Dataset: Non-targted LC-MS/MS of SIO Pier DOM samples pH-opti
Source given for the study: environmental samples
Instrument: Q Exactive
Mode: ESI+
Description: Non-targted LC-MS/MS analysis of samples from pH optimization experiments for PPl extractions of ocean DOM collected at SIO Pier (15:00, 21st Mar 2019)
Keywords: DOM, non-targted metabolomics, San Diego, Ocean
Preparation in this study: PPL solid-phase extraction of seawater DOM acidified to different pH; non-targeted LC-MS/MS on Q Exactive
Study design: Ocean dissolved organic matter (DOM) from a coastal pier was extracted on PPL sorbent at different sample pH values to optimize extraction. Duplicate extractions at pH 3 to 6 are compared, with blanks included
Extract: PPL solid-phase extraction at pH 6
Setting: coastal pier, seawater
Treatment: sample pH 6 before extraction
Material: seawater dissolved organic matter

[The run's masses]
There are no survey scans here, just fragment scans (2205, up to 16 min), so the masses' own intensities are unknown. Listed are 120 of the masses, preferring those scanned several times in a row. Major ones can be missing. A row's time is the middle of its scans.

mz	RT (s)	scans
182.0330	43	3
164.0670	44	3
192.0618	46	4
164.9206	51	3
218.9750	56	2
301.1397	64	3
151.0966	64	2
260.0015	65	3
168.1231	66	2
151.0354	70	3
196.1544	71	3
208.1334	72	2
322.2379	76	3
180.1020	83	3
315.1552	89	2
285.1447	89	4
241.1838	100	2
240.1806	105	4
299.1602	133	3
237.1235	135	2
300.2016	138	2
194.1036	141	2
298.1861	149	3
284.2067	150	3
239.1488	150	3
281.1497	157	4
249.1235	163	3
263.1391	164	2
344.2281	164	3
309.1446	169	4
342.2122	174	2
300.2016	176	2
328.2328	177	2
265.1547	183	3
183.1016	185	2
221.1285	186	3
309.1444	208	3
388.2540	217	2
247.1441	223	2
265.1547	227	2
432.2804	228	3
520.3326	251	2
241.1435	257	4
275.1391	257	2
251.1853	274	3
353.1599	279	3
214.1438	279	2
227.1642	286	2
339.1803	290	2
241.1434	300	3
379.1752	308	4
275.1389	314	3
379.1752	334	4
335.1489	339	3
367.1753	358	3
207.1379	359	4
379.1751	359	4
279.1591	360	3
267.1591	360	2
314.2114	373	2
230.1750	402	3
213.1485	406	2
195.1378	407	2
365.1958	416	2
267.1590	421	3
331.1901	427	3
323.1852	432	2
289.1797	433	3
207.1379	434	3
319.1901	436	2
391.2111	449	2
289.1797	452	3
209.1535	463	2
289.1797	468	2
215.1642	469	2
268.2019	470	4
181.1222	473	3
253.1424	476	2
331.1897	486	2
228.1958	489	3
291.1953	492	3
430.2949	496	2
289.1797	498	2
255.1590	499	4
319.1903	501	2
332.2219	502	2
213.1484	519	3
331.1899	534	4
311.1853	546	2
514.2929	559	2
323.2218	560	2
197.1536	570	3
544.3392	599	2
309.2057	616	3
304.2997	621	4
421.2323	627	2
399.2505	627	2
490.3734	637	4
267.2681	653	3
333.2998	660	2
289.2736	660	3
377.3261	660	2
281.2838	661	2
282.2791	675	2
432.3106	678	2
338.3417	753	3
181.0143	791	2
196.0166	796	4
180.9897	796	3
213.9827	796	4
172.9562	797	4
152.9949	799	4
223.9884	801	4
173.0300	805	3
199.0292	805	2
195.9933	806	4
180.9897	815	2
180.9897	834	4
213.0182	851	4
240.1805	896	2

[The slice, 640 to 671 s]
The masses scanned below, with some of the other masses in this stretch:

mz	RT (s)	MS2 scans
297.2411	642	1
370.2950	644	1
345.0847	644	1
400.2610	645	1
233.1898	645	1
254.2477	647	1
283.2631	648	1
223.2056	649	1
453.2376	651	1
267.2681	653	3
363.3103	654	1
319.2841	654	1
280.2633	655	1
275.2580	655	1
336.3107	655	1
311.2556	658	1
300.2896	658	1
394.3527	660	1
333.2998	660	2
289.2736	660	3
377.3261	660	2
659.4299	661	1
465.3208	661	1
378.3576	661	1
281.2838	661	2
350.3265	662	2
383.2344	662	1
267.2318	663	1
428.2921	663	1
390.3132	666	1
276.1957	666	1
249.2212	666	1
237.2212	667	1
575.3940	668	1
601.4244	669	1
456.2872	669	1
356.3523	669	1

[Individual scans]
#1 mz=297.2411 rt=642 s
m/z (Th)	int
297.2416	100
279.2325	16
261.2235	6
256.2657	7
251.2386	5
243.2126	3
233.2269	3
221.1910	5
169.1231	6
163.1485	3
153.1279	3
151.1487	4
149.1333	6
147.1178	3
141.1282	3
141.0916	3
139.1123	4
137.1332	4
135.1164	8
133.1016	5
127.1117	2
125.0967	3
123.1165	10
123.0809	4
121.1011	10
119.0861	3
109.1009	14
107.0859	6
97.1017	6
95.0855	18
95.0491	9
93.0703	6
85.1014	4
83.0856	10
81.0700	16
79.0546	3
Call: Ion formula C18H33O3+; adduct and structure open. Confidence 1.00.
Assigned peaks:
  79.0546: C6H7+
  81.0700: C6H9+
  83.0856: C6H11+
  85.1014: C6H13+
  93.0703: C7H9+
  95.0491: C6H7O+
  95.0855: C7H11+
  97.1017: C7H13+
  107.0859: C8H11+ loss of C10H22O3
  109.1009: C8H13+ loss of C10H20O3
  119.0861: C9H11+
  121.1011: C9H13+ loss of C9H20O3
  123.0809: C8H11O+ loss of C10H22O2
  123.1165: C9H15+ loss of C9H18O3
  125.0967: C8H13O+ loss of C10H20O2
  127.1117: C8H15O+ loss of C10H18O2
  133.1016: C10H13+
  135.1164: C10H15+ loss of C8H18O3
  137.1332: C10H17+ loss of C8H16O3
  139.1123: C9H15O+ loss of C9H18O2
  141.0916: C8H13O2+ loss of C10H20O
  141.1282: C9H17O+ loss of C9H16O2
  149.1333: C11H17+ loss of C7H16O3
  151.1487: C11H19+ loss of C7H14O3
  153.1279: C10H17O+ loss of C8H16O2
  163.1485: C12H19+ loss of C6H14O3
  169.1231: C10H17O2+ loss of C8H16O
  233.2269: C17H29+ loss of CH2O2 + H2O
  279.2325: C18H31O2+ loss of H2O
  297.2416: precursor

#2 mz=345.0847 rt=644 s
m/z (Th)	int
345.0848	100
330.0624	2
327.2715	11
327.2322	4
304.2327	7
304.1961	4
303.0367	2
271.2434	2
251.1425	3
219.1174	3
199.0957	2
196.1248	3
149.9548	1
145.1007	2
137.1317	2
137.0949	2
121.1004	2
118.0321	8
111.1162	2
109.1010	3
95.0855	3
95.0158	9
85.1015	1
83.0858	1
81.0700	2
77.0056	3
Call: Precursor loses C3H6 to 303.0367. Small ions: 111.1162 C8H15+, 109.1010 C8H13+, 95.0855 C7H11+, 85.1015 C6H13+, 83.0858 C6H11+, 81.0700 C6H9+.

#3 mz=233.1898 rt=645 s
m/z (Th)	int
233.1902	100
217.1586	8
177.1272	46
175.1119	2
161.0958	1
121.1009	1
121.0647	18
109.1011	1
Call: Ion C16H25O+, likely [M+H]+ of C16H24O; structure open. Confidence 0.97.
Possible structures for C16H24O [M+H]+ (probability):
  2,6-ditert-butyl-4-ethenylphenol, C=Cc1cc(C(C)(C)C)c(O)c(C(C)(C)C)c1: 0.09
  1-(3,5-ditert-butylphenyl)ethanone, CC(=O)c1cc(C(C)(C)C)cc(C(C)(C)C)c1: 0.06
  none of these: 0.85
Assigned peaks:
  121.0647: C8H9O+ loss of C8H16
  175.1119: C12H15O+ loss of C4H10
  177.1272: C12H17O+ loss of C4H8
  217.1586: C15H21O+ loss of CH4
  233.1902: precursor

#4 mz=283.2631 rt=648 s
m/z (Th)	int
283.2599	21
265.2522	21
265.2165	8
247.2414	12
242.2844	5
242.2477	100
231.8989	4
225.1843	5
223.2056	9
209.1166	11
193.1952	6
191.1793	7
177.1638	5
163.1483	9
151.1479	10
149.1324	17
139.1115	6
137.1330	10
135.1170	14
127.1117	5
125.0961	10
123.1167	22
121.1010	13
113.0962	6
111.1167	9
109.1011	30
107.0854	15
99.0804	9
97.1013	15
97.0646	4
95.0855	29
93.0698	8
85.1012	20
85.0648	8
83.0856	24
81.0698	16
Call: Ion formula C18H35O2+; adduct and structure open. Confidence 1.00.
Assigned peaks:
  81.0698: C6H9+
  83.0856: C6H11+
  85.0648: C5H9O+ loss of C13H26O
  85.1012: C6H13+ loss of C12H22O2
  93.0698: C7H9+
  95.0855: C7H11+ loss of C11H24O2
  97.0646: C6H9O+ loss of C12H26O
  97.1013: C7H13+ loss of C11H22O2
  99.0804: C6H11O+ loss of C12H24O
  107.0854: C8H11+
  109.1011: C8H13+ loss of C10H22O2
  111.1167: C8H15+ loss of C10H20O2
  113.0962: C7H13O+ loss of C11H22O
  121.1010: C9H13+
  123.1167: C9H15+ loss of C9H20O2
  125.0961: C8H13O+ loss of C10H22O
  127.1117: C8H15O+ loss of C10H20O
  135.1170: C10H15+
  137.1330: C10H17+ loss of C8H18O2
  139.1115: C9H15O+ loss of C9H20O
  149.1324: C11H17+
  151.1479: C11H19+ loss of C7H16O2
  193.1952: C14H25+ loss of C4H10O2
  223.2056: C15H27O+ loss of C3H8O
  225.1843: C14H25O2+ loss of C4H10
  247.2414: C18H31+ loss of 2 H2O
  265.2522: C18H33O+ loss of H2O
  283.2599: precursor

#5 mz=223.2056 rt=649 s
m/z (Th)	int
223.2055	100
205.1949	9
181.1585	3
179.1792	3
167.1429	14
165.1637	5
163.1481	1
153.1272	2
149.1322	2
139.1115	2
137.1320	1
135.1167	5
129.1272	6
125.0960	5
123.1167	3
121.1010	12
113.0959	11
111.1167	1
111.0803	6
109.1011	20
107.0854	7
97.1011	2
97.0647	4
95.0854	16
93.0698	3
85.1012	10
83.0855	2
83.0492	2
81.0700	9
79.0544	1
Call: Ion C15H27O+, likely [M+H]+ of C15H26O; structure open. Confidence 0.74.
Assigned peaks:
  81.0700: C6H9+ loss of C9H18O
  83.0492: C5H7O+ loss of C10H20
  83.0855: C6H11+ loss of C9H16O
  85.1012: C6H13+ loss of C9H14O
  93.0698: C7H9+ loss of C8H18O
  95.0854: C7H11+ loss of C8H16O
  97.0647: C6H9O+ loss of C9H18
  97.1011: C7H13+ loss of C8H14O
  107.0854: C8H11+ loss of C7H16O
  109.1011: C8H13+ loss of C7H14O
  111.0803: C7H11O+ loss of C8H16
  111.1167: C8H15+ loss of C7H12O
  113.0959: C7H13O+ loss of C8H14
  121.1010: C9H13+ loss of C6H14O
  123.1167: C9H15+ loss of C6H12O
  125.0960: C8H13O+ loss of C7H14
  129.1272: C8H17O+ loss of C7H10
  135.1167: C10H15+ loss of C5H12O
  139.1115: C9H15O+ loss of C6H12
  149.1322: C11H17+ loss of C4H10O
  153.1272: C10H17O+ loss of C5H10
  163.1481: C12H19+ loss of C3H8O
  165.1637: C12H21+ loss of C3H6O
  167.1429: C11H19O+ loss of C4H8
  179.1792: C13H23+ loss of C2H4O
  181.1585: C12H21O+ loss of C3H6
  205.1949: C15H25+ loss of H2O
  223.2055: precursor

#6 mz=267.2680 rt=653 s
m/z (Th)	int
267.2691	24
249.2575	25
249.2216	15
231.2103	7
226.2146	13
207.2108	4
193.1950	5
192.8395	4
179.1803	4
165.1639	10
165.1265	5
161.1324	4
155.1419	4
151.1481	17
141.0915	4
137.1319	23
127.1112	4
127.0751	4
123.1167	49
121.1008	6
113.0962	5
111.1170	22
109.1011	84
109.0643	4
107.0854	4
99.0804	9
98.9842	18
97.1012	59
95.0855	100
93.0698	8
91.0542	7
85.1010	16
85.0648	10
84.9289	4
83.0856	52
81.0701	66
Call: Ion formula C18H35O+; adduct and structure open. Confidence 1.00.
Assigned peaks:
  81.0701: C6H9+ loss of C12H26O
  83.0856: C6H11+ loss of C12H24O
  85.0648: C5H9O+ loss of C13H26
  85.1010: C6H13+ loss of C12H22O
  93.0698: C7H9+
  95.0855: C7H11+ loss of C11H24O
  97.1012: C7H13+ loss of C11H22O
  99.0804: C6H11O+ loss of C12H24
  107.0854: C8H11+
  109.1011: C8H13+ loss of C10H22O
  111.1170: C8H15+ loss of C10H20O
  113.0962: C7H13O+ loss of C11H22
  121.1008: C9H13+
  123.1167: C9H15+ loss of C9H20O
  127.1112: C8H15O+ loss of C10H20
  137.1319: C10H17+ loss of C8H18O
  151.1481: C11H19+ loss of C7H16O
  155.1419: C10H19O+ loss of C8H16
  165.1639: C12H21+ loss of C6H14O
  193.1950: C14H25+ loss of C4H10O
  207.2108: C15H27+ loss of C3H8O
  249.2575: C18H33+ loss of H2O
  267.2691: precursor

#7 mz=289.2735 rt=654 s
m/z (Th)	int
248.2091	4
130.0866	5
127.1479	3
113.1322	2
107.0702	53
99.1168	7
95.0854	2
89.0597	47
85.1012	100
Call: Ion C17H37O3+, likely [M+H]+ of C17H36O3; structure open. Confidence 0.98.
Possible structures for C17H36O3 [M+H]+ (probability):
  2-(2-tridecoxyethoxy)ethanol, CCCCCCCCCCCCCOCCOCCO: 0.10
  none of these: 0.90
Assigned peaks:
  85.1012: C6H13+
  99.1168: C7H15+ loss of C10H22O3
  107.0702: C4H11O3+ loss of C13H26

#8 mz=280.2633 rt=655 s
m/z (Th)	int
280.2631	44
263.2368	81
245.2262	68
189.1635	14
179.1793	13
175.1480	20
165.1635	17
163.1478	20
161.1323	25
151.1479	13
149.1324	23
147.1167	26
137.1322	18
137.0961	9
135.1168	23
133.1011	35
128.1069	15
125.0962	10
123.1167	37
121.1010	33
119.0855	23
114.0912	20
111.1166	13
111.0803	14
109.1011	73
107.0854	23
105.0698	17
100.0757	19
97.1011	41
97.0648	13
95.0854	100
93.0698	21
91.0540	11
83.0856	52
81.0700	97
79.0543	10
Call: Ion formula C18H34NO+; adduct and structure open. Confidence 0.99. Class: Fatty Acyls.
Assigned peaks:
  79.0543: C6H7+
  81.0700: C6H9+ loss of C12H25NO
  83.0856: C6H11+ loss of C12H23NO
  91.0540: C7H7+
  93.0698: C7H9+ loss of C11H25NO
  95.0854: C7H11+ loss of C11H23NO
  97.0648: C6H9O+ loss of C12H25N
  97.1011: C7H13+ loss of C11H21NO
  100.0757: C5H10NO+ loss of C13H24
  105.0698: C8H9+
  107.0854: C8H11+ loss of C10H23NO
  109.1011: C8H13+ loss of C10H21NO
  111.0803: C7H11O+ loss of C11H23N
  111.1166: C8H15+ loss of C10H19NO
  114.0912: C6H12NO+ loss of C12H22
  119.0855: C9H11+
  121.1010: C9H13+ loss of C9H21NO
  123.1167: C9H15+ loss of C9H19NO
  125.0962: C8H13O+ loss of C10H21N
  128.1069: C7H14NO+ loss of C11H20
  133.1011: C10H13+
  135.1168: C10H15+ loss of C8H19NO
  137.0961: C9H13O+ loss of C9H21N
  137.1322: C10H17+ loss of C8H17NO
  147.1167: C11H15+
  149.1324: C11H17+ loss of C7H17NO
  151.1479: C11H19+ loss of C7H15NO
  163.1478: C12H19+ loss of C6H15NO
  165.1635: C12H21+ loss of C6H13NO
  179.1793: C13H23+ loss of C5H11NO
  245.2262: C18H29+ loss of H2O + NH3
  263.2368: C18H31O+ loss of NH3
  280.2631: precursor

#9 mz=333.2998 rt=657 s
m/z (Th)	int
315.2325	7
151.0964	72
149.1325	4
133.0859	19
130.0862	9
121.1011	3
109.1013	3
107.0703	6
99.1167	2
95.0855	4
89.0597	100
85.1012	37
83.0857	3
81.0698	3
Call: Ion formula C19H41O4+; adduct and structure open. Confidence 1.00.
Assigned peaks:
  85.1012: C6H13+
  107.0703: C4H11O3+
  149.1325: C11H17+
  151.0964: C6H15O4+ loss of C13H26

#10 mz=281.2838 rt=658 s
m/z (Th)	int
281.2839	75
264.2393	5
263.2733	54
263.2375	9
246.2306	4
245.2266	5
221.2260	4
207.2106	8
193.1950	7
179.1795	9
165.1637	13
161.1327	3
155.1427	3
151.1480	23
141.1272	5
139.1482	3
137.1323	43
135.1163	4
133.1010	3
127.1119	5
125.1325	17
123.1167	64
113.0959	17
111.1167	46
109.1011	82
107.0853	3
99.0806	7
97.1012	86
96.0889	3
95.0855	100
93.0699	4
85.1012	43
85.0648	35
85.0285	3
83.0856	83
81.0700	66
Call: Ion formula C19H37O+; adduct and structure open. Confidence 1.00.
Assigned peaks:
  81.0700: C6H9+
  83.0856: C6H11+ loss of C13H26O
  85.0648: C5H9O+ loss of C14H28
  85.1012: C6H13+ loss of C13H24O
  95.0855: C7H11+ loss of C12H26O
  97.1012: C7H13+ loss of C12H24O
  99.0806: C6H11O+ loss of C13H26
  109.1011: C8H13+ loss of C11H24O
  111.1167: C8H15+ loss of C11H22O
  113.0959: C7H13O+ loss of C12H24
  123.1167: C9H15+ loss of C10H22O
  125.1325: C9H17+ loss of C10H20O
  127.1119: C8H15O+ loss of C11H22
  137.1323: C10H17+ loss of C9H20O
  141.1272: C9H17O+ loss of C10H20
  151.1480: C11H19+ loss of C8H18O
  165.1637: C12H21+ loss of C7H16O
  179.1795: C13H23+ loss of C6H14O
  193.1950: C14H25+ loss of C5H12O
  207.2106: C15H27+ loss of C4H10O
  263.2733: C19H35+ loss of H2O
  281.2839: precursor

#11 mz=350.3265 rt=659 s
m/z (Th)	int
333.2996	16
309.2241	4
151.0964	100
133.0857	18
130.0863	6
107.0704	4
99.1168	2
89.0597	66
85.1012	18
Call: Tentatively 2-[2-(2-tridecoxyethoxy)ethoxy]ethanol, CCCCCCCCCCCCCOCCOCCOCCO or a related isomer (C19H40O4, [M+NH4]+). Confidence 0.57.
Assigned peaks:
  85.1012: C6H13+
  107.0704: C4H11O3+
  151.0964: C6H15O4+ loss of C13H29N
  333.2996: C19H41O4+ loss of NH3

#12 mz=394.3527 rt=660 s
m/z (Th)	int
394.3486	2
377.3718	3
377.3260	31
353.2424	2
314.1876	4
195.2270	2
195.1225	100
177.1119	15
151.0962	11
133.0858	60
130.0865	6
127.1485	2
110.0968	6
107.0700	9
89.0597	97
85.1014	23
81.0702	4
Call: Ion C21H48NO5+, likely [M+NH4]+ of C21H44O5; structure open. Confidence 0.95. Class: Organooxygen compounds.
Possible structures for C21H44O5 [M+NH4]+ (probability):
  2-[2-[2-(2-tridecoxyethoxy)ethoxy]ethoxy]ethanol, CCCCCCCCCCCCCOCCOCCOCCOCCO: 0.13
  2-[2-[2-(2-tridecan-7-yloxyethoxy)ethoxy]ethoxy]ethanol, CCCCCCC(CCCCCC)OCCOCCOCCOCCO: 0.06
  CCCCCCCCCCCC(C)OCCOCCOCCOCCO (in silico): 0.04
  none of these: 0.77
Assigned peaks:
  85.1014: C6H13+
  107.0700: C4H11O3+
  151.0962: C6H15O4+
  195.1225: C8H19O5+ loss of C13H29N
  377.3260: C21H45O5+ loss of NH3
  394.3486: precursor

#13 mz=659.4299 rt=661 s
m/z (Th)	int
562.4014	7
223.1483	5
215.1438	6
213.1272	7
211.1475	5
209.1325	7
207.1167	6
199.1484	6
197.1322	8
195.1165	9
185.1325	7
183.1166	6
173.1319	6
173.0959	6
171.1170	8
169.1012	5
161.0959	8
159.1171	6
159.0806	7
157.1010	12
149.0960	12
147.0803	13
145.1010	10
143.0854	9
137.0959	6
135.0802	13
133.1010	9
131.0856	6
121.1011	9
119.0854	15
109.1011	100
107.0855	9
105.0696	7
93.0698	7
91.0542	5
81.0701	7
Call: [M+H]+, C42H58O6, CC(=O)OC1CC(C)(C)C(=C=CC(C)=CC=CC(C)=CC=CC=C(C)C=CC=C(C)C(=O)CC23OC2(C)CC(O)CC3(C)C)C(C)(O)C1, Fucoxanthin [level 2] Isomers are not excluded.
Assigned peaks:
  81.0701: C6H9+
  91.0542: C7H7+
  93.0698: C7H9+
  105.0696: C8H9+
  107.0855: C8H11+
  109.1011: C8H13+
  119.0854: C9H11+
  121.1011: C9H13+
  131.0856: C10H11+
  133.1010: C10H13+
  135.0802: C9H11O+
  137.0959: C9H13O+
  143.0854: C11H11+
  145.1010: C11H13+
  147.0803: C10H11O+
  149.0960: C10H13O+
  157.1010: C12H13+
  159.0806: C11H11O+
  159.1171: C12H15+
  161.0959: C11H13O+
  169.1012: C13H13+
  171.1170: C13H15+
  173.0959: C12H13O+
  173.1319: C13H17+
  183.1166: C14H15+
  185.1325: C14H17+
  195.1165: C15H15+
  197.1322: C15H17+
  199.1484: C15H19+
  207.1167: C16H15+
  209.1325: C16H17+
  211.1475: C16H19+
  213.1272: C15H17O+
  215.1438: C15H19O+
  223.1483: C17H19+

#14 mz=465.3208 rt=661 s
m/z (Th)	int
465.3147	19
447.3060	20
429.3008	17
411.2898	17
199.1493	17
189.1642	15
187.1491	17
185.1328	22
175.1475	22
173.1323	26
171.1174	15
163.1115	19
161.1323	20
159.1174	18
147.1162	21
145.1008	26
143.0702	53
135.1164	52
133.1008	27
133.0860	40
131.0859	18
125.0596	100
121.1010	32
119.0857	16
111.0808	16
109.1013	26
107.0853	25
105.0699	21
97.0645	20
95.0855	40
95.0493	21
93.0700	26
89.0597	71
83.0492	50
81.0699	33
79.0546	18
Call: Ion formula C27H45O6+; adduct and structure open. Confidence 0.94.
Assigned peaks:
  79.0546: C6H7+
  81.0699: C6H9+
  83.0492: C5H7O+
  93.0700: C7H9+
  95.0493: C6H7O+
  95.0855: C7H11+
  97.0645: C6H9O+
  105.0699: C8H9+
  107.0853: C8H11+
  109.1013: C8H13+
  111.0808: C7H11O+
  119.0857: C9H11+
  121.1010: C9H13+
  125.0596: C7H9O2+
  131.0859: C10H11+
  133.1008: C10H13+
  135.1164: C10H15+
  143.0702: C7H11O3+
  145.1008: C11H13+
  147.1162: C11H15+
  159.1174: C12H15+
  161.1323: C12H17+
  163.1115: C11H15O+
  171.1174: C13H15+
  173.1323: C13H17+
  175.1475: C13H19+
  185.1328: C14H17+
  189.1642: C14H21+
  411.2898: C27H39O3+ loss of 3 H2O
  429.3008: C27H41O4+ loss of 2 H2O

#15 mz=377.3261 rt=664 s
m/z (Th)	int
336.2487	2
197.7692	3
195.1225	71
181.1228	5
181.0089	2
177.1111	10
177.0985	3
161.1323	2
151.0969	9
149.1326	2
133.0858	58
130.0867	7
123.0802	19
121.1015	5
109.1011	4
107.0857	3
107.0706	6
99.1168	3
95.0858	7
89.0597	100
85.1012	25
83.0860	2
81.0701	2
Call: Comes out with scan 12, and the two masses fit one molecule, C21H44O5, as [M+NH4]+ there and [M+H]+ here. Tentatively 2-[2-[2-(2-tridecoxyethoxy)ethoxy]ethoxy]ethanol, CCCCCCCCCCCCCOCCOCCOCCOCCO or a related isomer (C21H44O5, [M+H]+). Confidence 0.61.
Assigned peaks:
  85.1012: C6H13+
  95.0858: C7H11+
  107.0706: C4H11O3+
  121.1015: C9H13+
  123.0802: C8H11O+
  151.0969: C6H15O4+
  181.1228: C11H17O2+
  195.1225: C8H19O5+ loss of C13H26

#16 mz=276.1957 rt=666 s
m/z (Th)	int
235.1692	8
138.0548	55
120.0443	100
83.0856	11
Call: Tentatively Menthyl anthranilate, CC1CCC(C(C)C)C(OC(=O)c2ccccc2N)C1 (C17H25NO2, [M+H]+). Confidence 0.69.
Possible structures for C17H25NO2 [M+H]+ (probability):
  Menthyl anthranilate, CC1CCC(C(C)C)C(OC(=O)c2ccccc2N)C1: 0.69
  Citronellyl anthranilate, CC(C)=CCCC(C)CCOC(=O)c1ccccc1N: 0.15
  none of these: 0.16
Assigned peaks:
  83.0856: C6H11+ loss of C11H15NO2
  120.0443: C7H6NO+ loss of C10H20O
  138.0548: C7H8NO2+ loss of C10H18
  235.1692: C15H23O2+ loss of C2H3N

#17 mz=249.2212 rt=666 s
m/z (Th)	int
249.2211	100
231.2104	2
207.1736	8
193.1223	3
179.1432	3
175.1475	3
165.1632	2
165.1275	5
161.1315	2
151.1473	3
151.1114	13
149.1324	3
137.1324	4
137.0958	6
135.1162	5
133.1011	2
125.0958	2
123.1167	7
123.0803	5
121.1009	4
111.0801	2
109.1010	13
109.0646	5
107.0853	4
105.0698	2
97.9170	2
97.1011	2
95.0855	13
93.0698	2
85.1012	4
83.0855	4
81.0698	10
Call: Ion formula C17H29O+; adduct and structure open. Confidence 1.00.
Assigned peaks:
  81.0698: C6H9+ loss of C11H20O
  83.0855: C6H11+ loss of C11H18O
  85.1012: C6H13+ loss of C11H16O
  93.0698: C7H9+ loss of C10H20O
  95.0855: C7H11+ loss of C10H18O
  97.1011: C7H13+ loss of C10H16O
  105.0698: C8H9+ loss of C9H20O
  107.0853: C8H11+ loss of C9H18O
  109.0646: C7H9O+ loss of C10H20
  109.1010: C8H13+ loss of C9H16O
  111.0801: C7H11O+ loss of C10H18
  121.1009: C9H13+ loss of C8H16O
  123.0803: C8H11O+ loss of C9H18
  123.1167: C9H15+ loss of C8H14O
  125.0958: C8H13O+ loss of C9H16
  133.1011: C10H13+ loss of C7H16O
  135.1162: C10H15+ loss of C7H14O
  137.0958: C9H13O+ loss of C8H16
  137.1324: C10H17+ loss of C7H12O
  149.1324: C11H17+ loss of C6H12O
  151.1114: C10H15O+ loss of C7H14
  151.1473: C11H19+ loss of C6H10O
  161.1315: C12H17+ loss of C5H12O
  165.1275: C11H17O+ loss of C6H12
  165.1632: C12H21+ loss of C5H8O
  175.1475: C13H19+ loss of C4H10O
  179.1432: C12H19O+ loss of C5H10
  207.1736: C14H23O+ loss of C3H6
  231.2104: C17H27+ loss of H2O
  249.2211: precursor

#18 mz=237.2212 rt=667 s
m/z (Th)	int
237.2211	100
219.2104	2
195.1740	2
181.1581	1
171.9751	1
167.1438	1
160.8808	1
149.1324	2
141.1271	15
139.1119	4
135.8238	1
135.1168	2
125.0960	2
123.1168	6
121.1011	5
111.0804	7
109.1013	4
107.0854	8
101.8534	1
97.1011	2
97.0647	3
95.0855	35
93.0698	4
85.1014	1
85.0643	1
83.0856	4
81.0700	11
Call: Ion formula C16H29O+; adduct and structure open. Confidence 1.00.
Assigned peaks:
  81.0700: C6H9+ loss of C10H20O
  83.0856: C6H11+ loss of C10H18O
  93.0698: C7H9+ loss of C9H20O
  95.0855: C7H11+ loss of C9H18O
  97.0647: C6H9O+ loss of C10H20
  97.1011: C7H13+ loss of C9H16O
  107.0854: C8H11+ loss of C8H18O
  109.1013: C8H13+ loss of C8H16O
  111.0804: C7H11O+ loss of C9H18
  121.1011: C9H13+ loss of C7H16O
  123.1168: C9H15+ loss of C7H14O
  125.0960: C8H13O+ loss of C8H16
  135.1168: C10H15+ loss of C6H14O
  139.1119: C9H15O+ loss of C7H14
  141.1271: C9H17O+ loss of C7H12
  149.1324: C11H17+ loss of C5H12O
  181.1581: C12H21O+ loss of C4H8
  195.1740: C13H23O+ loss of C3H6
  219.2104: C16H27+ loss of H2O
  237.2211: precursor

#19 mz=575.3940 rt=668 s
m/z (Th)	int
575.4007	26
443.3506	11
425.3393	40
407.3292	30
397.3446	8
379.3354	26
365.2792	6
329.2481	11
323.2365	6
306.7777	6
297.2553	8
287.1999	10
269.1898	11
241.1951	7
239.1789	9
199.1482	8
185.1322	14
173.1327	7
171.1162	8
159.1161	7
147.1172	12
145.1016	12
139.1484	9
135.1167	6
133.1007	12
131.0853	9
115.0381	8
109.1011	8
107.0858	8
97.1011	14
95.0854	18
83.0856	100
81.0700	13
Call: Ion formula C34H55O7+; adduct and structure open. Confidence 0.98.
Assigned peaks:
  81.0700: C6H9+
  83.0856: C6H11+
  95.0854: C7H11+
  97.1011: C7H13+
  107.0858: C8H11+
  109.1011: C8H13+
  115.0381: C5H7O3+
  131.0853: C10H11+
  133.1007: C10H13+
  135.1167: C10H15+
  139.1484: C10H19+
  145.1016: C11H13+
  147.1172: C11H15+
  159.1161: C12H15+
  171.1162: C13H15+
  173.1327: C13H17+
  185.1322: C14H17+
  199.1482: C15H19+
  239.1789: C18H23+
  241.1951: C18H25+
  269.1898: C19H25O+
  287.1999: C19H27O2+
  323.2365: C23H31O+
  329.2481: C22H33O2+
  379.3354: C28H43+ loss of C6H12O7
  407.3292: C29H43O+ loss of C5H12O6
  443.3506: C29H47O3+ loss of C5H8O4

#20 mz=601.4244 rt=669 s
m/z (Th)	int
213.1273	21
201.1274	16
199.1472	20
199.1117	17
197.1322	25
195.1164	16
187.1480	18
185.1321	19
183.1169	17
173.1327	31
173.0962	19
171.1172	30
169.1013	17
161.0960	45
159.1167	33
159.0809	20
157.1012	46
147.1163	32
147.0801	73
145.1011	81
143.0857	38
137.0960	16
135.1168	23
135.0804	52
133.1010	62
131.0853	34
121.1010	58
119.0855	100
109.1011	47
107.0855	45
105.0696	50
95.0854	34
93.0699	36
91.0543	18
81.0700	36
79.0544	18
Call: Ion formula C40H57O4+; adduct and structure open. Confidence 1.00.
Assigned peaks:
  79.0544: C6H7+
  81.0700: C6H9+
  91.0543: C7H7+
  93.0699: C7H9+
  95.0854: C7H11+
  105.0696: C8H9+
  107.0855: C8H11+
  109.1011: C8H13+
  119.0855: C9H11+
  121.1010: C9H13+
  131.0853: C10H11+
  133.1010: C10H13+
  135.0804: C9H11O+
  135.1168: C10H15+
  137.0960: C9H13O+
  143.0857: C11H11+
  145.1011: C11H13+
  147.0801: C10H11O+
  147.1163: C11H15+
  157.1012: C12H13+
  159.0809: C11H11O+
  159.1167: C12H15+
  161.0960: C11H13O+
  169.1013: C13H13+
  171.1172: C13H15+
  173.0962: C12H13O+
  173.1327: C13H17+
  183.1169: C14H15+
  185.1321: C14H17+
  187.1480: C14H19+
  195.1164: C15H15+
  197.1322: C15H17+
  199.1117: C14H15O+
  199.1472: C15H19+
  201.1274: C14H17O+
  213.1273: C15H17O+

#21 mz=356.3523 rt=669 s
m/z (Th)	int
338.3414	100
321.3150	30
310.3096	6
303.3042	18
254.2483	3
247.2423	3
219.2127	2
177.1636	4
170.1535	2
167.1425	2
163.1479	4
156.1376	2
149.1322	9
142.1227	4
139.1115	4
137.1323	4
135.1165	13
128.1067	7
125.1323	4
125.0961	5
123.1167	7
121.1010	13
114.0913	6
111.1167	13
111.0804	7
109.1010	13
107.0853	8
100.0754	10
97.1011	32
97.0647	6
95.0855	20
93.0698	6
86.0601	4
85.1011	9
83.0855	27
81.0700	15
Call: Ion formula C22H46NO2+; adduct and structure open. Confidence 1.00.
Assigned peaks:
  81.0700: C6H9+
  83.0855: C6H11+
  85.1011: C6H13+
  86.0601: C4H8NO+
  93.0698: C7H9+
  95.0855: C7H11+
  97.0647: C6H9O+
  97.1011: C7H13+
  100.0754: C5H10NO+
  107.0853: C8H11+
  109.1010: C8H13+
  111.0804: C7H11O+
  111.1167: C8H15+
  114.0913: C6H12NO+
  121.1010: C9H13+
  123.1167: C9H15+
  125.0961: C8H13O+
  128.1067: C7H14NO+
  135.1165: C10H15+
  137.1323: C10H17+
  142.1227: C8H16NO+
  149.1322: C11H17+
  163.1479: C12H19+
  303.3042: C22H39+ loss of 2 H2O + NH3
  310.3096: C20H40NO+ loss of C2H6O
  321.3150: C22H41O+ loss of H2O + NH3
  338.3414: C22H44NO+ loss of H2O

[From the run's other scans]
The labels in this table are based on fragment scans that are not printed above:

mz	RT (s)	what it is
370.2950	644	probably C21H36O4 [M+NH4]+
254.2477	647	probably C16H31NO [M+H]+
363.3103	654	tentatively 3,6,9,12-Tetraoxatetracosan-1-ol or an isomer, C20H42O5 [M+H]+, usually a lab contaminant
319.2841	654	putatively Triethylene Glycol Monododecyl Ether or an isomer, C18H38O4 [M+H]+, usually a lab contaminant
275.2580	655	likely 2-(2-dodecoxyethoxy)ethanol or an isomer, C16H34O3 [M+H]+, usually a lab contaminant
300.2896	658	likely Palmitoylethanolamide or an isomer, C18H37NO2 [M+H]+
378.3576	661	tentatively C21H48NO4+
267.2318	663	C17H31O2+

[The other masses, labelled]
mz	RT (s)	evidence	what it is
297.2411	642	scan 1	C18H33O3+
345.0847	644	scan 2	unknown
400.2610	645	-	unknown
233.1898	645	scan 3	probably C16H24O [M+H]+
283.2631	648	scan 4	C18H35O2+
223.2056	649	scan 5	probably C15H26O [M+H]+
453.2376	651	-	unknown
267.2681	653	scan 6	C18H35O+
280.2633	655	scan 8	C18H34NO+
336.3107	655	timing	probably [M+NH4]+ of the molecule that gives 319.2841 (putatively Triethylene Glycol Monododecyl Ether or an isomer), usually a lab contaminant
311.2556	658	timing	probably [M+Na]+ of the molecule that gives 289.2736 (C17H36O3)
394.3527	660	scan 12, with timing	probably [M+NH4]+ of the molecule that gives 377.3261 (C21H44O5), usually a lab contaminant
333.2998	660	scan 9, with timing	probably [M+H]+ of the molecule that gives 350.3265 (tentatively 2-[2-(2-tridecoxyethoxy)ethoxy]ethanol or an isomer), usually a lab contaminant
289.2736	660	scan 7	probably C17H36O3 [M+H]+
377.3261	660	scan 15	tentatively 2-[2-[2-(2-tridecoxyethoxy)ethoxy]ethoxy]ethanol or an isomer, C21H44O5 [M+H]+, usually a lab contaminant
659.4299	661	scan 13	putatively Fucoxanthin, C42H58O6 [M+H]+
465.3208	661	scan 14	C27H45O6+
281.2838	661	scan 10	C19H37O+
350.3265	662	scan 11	tentatively 2-[2-(2-tridecoxyethoxy)ethoxy]ethanol or an isomer, C19H40O4 [M+NH4]+, usually a lab contaminant
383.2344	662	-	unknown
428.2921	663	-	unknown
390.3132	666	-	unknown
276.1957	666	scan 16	tentatively Menthyl anthranilate, C17H25NO2 [M+H]+
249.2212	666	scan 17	C17H29O+
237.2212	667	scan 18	C16H29O+
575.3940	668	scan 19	C34H55O7+
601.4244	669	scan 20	C40H57O4+
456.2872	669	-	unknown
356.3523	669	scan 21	C22H46NO2+

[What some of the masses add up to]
- At 654 s, 2 masses probably come from one molecule, putatively Triethylene Glycol Monododecyl Ether or an isomer (C18H38O4), usually a lab contaminant: 319.2841 [M+H]+ and 336.3107 [M+NH4]+.
- At 660 s, 2 masses probably come from one molecule, C17H36O3: 289.2736 [M+H]+ and 311.2556 [M+Na]+.
- At 660 s, 2 masses probably come from one molecule, tentatively 2-[2-[2-(2-tridecoxyethoxy)ethoxy]ethoxy]ethanol or an isomer (C21H44O5), usually a lab contaminant: 377.3261 [M+H]+ and 394.3527 [M+NH4]+.
- At 662 s, 2 masses probably come from one molecule, tentatively 2-[2-(2-tridecoxyethoxy)ethoxy]ethanol or an isomer (C19H40O4), usually a lab contaminant: 350.3265 [M+NH4]+ and 333.2998 [M+H]+.